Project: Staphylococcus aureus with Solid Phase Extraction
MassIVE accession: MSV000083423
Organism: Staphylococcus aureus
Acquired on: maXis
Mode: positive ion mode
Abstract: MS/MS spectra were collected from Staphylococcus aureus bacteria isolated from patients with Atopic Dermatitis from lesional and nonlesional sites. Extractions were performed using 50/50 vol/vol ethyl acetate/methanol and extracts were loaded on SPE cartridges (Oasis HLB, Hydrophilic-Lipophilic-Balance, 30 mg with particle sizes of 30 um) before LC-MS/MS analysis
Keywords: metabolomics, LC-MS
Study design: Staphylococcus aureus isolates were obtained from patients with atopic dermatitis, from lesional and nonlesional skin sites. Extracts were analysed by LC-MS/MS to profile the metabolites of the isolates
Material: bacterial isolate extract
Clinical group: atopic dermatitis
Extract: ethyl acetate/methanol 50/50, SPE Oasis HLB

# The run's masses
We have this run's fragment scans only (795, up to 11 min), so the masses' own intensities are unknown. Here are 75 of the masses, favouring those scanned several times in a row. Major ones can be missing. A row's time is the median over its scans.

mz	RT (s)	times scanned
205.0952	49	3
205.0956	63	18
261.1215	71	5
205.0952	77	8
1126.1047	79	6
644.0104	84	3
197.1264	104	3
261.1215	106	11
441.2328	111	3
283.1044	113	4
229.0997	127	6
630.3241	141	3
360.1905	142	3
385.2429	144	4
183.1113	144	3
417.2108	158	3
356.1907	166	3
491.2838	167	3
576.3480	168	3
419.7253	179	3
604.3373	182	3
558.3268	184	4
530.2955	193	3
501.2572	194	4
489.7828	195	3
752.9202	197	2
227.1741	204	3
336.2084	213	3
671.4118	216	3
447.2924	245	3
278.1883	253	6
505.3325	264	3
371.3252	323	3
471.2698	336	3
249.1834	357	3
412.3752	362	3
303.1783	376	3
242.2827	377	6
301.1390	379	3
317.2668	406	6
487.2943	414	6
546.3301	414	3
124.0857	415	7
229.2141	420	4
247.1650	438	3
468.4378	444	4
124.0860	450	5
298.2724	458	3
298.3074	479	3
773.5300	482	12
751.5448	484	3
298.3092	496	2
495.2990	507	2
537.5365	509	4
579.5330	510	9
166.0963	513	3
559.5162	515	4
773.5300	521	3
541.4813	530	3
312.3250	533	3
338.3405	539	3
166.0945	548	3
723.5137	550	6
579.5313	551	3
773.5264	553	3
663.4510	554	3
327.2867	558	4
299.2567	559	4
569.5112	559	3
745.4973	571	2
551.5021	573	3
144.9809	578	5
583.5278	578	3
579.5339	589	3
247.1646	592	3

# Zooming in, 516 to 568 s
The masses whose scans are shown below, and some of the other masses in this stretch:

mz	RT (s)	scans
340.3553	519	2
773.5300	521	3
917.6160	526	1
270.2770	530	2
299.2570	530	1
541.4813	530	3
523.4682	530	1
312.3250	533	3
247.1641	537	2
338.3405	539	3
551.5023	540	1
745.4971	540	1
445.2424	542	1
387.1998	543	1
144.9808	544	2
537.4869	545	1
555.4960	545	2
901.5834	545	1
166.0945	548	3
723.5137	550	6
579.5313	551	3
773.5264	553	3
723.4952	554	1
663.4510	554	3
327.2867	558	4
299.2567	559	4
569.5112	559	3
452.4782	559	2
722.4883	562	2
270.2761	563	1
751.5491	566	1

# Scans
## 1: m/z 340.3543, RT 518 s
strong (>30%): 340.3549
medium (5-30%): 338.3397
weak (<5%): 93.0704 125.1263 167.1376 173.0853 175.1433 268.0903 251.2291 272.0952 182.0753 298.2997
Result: Composition C22H46NO+; not identified further. This scan alone may not settle the call.

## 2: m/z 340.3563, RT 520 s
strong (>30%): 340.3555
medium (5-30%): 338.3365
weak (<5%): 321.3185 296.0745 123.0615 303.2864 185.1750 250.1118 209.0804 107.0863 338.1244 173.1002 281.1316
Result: Composition C22H46NO+; not identified further. This scan alone may not settle the call.

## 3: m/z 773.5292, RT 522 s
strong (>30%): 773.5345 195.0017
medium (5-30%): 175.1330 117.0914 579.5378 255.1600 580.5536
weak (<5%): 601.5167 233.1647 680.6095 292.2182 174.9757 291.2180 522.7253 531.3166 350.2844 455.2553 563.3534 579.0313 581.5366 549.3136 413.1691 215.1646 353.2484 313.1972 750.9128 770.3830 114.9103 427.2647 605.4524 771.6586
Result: Ion formula probably C40H79NaO10P+.
Fragment ions:
- 117.0914 = C6H13O2+
- 175.1330 = C9H19O3+
- 195.0017 = C3H9NaO6P+
- 255.1600 = C14H23O4+
- 579.5378 = C37H71O4+
- 773.5345 = C40H79NaO10P+ (precursor)

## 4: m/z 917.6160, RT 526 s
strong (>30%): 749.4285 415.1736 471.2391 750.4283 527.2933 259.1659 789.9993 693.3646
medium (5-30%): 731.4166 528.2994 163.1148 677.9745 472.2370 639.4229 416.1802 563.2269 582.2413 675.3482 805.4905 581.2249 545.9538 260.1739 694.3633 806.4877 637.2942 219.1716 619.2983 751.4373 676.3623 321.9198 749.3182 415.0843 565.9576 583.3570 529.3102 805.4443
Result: Tentatively CC(C)(C)c1cc(CCC(=O)OCC(CO)(COC(=O)CCc2cc(C(C)(C)C)c(O)c(C(C)(C)C)c2)COC(=O)CCc2cc(C(C)(C)C)c(O)c(C(C)(C)C)c2)cc(C(C)(C)C)c1O (C56H84O10, [M+H]+). This scan alone may not settle the call. Estimated probability 0.58.
Ranked candidates for C56H84O10 [M+H]+:
- CC(C)(C)c1cc(CCC(=O)OCC(CO)(COC(=O)CCc2cc(C(C)(C)C)c(O)c(C(C)(C)C)c2)COC(=O)CCc2cc(C(C)(C)C)c(O)c(C(C)(C)C)c2)cc(C(C)(C)C)c1O: 58%
- not listed: 42%
Fragment ions:
- 219.1716 = C15H23O+
- 259.1659 = C17H23O2+
- 415.0843 = C24H15O7+
- 415.1736 = C23H27O7+
- 471.2391 = C27H35O7+
- 527.2933 = C31H43O7+
- 529.3102 = C31H45O7+
- 563.2269 = C32H35O9+
- 583.3570 = C35H51O7+
- 637.2942 = C36H45O10+
- 639.4229 = C39H59O7+
- 675.3482 = C40H51O9+
- 693.3646 = C40H53O10+
- 731.4166 = C44H59O9+
- 749.4285 = C44H61O10+
- 751.4373 = C44H63O10+
- 805.4905 = C48H69O10+

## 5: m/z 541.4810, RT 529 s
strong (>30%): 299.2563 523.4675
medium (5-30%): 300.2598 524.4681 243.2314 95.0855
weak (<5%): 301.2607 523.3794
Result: Likely formula C33H64O5 ([M+H]+, ion C33H65O5+). This scan alone may not settle the call. Estimated probability 0.77.
Fragment ions:
- 95.0855 = C7H11+
- 243.2314 = C15H31O2+
- 299.2563 = C18H35O3+
- 523.4675 = C33H63O4+ loss of H2O

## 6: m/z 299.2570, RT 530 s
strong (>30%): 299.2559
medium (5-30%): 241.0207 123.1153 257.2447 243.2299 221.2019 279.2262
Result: Ion formula probably C18H35O3+. Estimated probability 0.66.
Fragment ions:
- 123.1153 = C9H15+
- 243.2299 = C15H31O2+ loss of C3H4O
- 257.2447 = C16H33O2+ loss of C2H2O
- 299.2559 = C18H35O3+ (precursor)

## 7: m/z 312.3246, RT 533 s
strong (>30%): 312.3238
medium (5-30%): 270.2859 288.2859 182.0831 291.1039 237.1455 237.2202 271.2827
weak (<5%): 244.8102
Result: Ion formula probably C20H42NO+. This scan alone may not settle the call.

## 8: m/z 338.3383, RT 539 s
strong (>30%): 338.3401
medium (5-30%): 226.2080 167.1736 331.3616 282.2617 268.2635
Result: Ion formula probably C22H44NO+. This scan alone may not settle the call.

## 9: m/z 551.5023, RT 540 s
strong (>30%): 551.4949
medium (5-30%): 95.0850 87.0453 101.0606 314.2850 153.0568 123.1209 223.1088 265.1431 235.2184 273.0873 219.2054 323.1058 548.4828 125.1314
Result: Ion formula probably C35H67O4+. This scan alone may not settle the call.

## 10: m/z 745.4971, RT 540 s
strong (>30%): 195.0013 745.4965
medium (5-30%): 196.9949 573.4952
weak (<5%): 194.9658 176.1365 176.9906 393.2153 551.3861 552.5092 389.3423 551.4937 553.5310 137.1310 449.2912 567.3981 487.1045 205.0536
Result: Ion formula probably C38H75NaO10P+.
Fragment ions:
- 176.9906 = C3H7NaO5P+
- 194.9658 = C2H5NaO7P+
- 195.0013 = C3H9NaO6P+
- 573.4952 = C34H70O4P+
- 745.4965 = C38H75NaO10P+ (precursor)

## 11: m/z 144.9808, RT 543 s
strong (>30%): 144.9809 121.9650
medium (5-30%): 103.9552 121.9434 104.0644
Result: Reads as iron adduct ion (FeC3H7NO2+). This scan alone may not settle the call. Estimated probability 0.92.

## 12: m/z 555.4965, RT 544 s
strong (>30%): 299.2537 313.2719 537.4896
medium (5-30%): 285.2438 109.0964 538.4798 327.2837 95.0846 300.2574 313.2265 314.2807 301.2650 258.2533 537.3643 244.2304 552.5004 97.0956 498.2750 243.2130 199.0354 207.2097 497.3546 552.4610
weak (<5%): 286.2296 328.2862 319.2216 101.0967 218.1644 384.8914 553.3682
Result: Likely formula C34H66O5 ([M+H]+, ion C34H67O5+). Estimated probability 0.95.
Fragment ions:
- 95.0846 = C7H11+
- 207.2097 = C15H27+
- 285.2438 = C17H33O3+
- 299.2537 = C18H35O3+
- 313.2719 = C19H37O3+
- 537.4896 = C34H65O4+ loss of H2O

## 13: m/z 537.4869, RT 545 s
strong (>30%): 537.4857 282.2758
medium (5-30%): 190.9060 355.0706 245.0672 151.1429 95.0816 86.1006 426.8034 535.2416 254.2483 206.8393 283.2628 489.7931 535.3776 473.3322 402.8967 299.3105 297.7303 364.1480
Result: Composition C34H65O4+; not identified further. This ion alone may not settle the call. Some main peaks are unassigned, so the spectrum may be mixed.

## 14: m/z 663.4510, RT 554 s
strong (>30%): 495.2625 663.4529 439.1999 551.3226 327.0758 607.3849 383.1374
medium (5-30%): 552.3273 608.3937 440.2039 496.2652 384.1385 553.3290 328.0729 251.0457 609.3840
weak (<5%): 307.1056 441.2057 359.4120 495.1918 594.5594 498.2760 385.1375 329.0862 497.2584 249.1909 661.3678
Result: Composition C42H64O4P+; not identified further. Estimated probability 0.95.
Fragment ions:
- 307.1056 = C16H20O4P+
- 383.1374 = C22H24O4P+
- 439.1999 = C26H32O4P+
- 495.2625 = C30H40O4P+
- 551.3226 = C34H48O4P+
- 607.3849 = C38H56O4P+ loss of C4H8
- 663.4529 = C42H64O4P+ (precursor)

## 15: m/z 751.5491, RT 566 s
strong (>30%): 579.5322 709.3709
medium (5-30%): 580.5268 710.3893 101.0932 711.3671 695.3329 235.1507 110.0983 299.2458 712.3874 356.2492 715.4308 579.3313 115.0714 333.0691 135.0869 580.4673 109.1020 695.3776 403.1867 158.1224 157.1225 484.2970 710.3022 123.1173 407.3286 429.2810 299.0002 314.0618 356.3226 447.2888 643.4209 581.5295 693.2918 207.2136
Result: Ion formula probably C40H80O10P+. Estimated probability 0.58.
Fragment ions:
- 109.1020 = C8H13+
- 123.1173 = C9H15+
- 157.1225 = C9H17O2+
- 235.1507 = C11H23O5+
- 429.2810 = C23H41O7+
- 579.5322 = C37H71O4+

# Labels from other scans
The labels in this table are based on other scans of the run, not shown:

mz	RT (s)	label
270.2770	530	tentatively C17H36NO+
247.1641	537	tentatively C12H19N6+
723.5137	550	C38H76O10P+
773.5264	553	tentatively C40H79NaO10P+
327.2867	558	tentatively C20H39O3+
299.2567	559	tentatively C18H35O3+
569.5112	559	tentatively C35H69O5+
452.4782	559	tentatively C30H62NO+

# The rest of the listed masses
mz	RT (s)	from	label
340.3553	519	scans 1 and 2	probably C22H46NO+
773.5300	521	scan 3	tentatively C40H79NaO10P+
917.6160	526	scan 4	tentatively CC(C)(C)c1cc(CCC(=O)OCC(CO)(COC(=O)CCc2cc(C(C)(C)C)c(O)c(C(C)(C)C)c2)COC(=O)CCc2cc(C(C)(C)C)c(O)c(C(C)(C)C)c2)cc(C(C)(C)C)c1O, C56H84O10 [M+H]+, usually a lab contaminant
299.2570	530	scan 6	tentatively C18H35O3+
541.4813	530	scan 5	probably C33H64O5 [M+H]+
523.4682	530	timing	probably [M+H-H2O]+ of the molecule that gives 541.4813 (C33H64O5)
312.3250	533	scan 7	tentatively C20H42NO+
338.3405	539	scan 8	tentatively C22H44NO+
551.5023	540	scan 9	tentatively C35H67O4+
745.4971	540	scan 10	tentatively C38H75NaO10P+
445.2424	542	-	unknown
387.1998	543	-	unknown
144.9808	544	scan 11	probably an iron adduct ion
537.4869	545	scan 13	probably C34H65O4+ (the spectrum may be mixed)
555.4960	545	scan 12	probably C34H66O5 [M+H]+
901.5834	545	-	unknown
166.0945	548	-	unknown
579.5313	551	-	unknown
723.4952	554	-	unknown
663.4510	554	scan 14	C42H64O4P+
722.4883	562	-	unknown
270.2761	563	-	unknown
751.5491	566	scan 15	tentatively C40H80O10P+

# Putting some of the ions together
- At 530 s, 2 masses probably come from one molecule, C33H64O5: 541.4813 [M+H]+ and 523.4682 [M+H-H2O]+.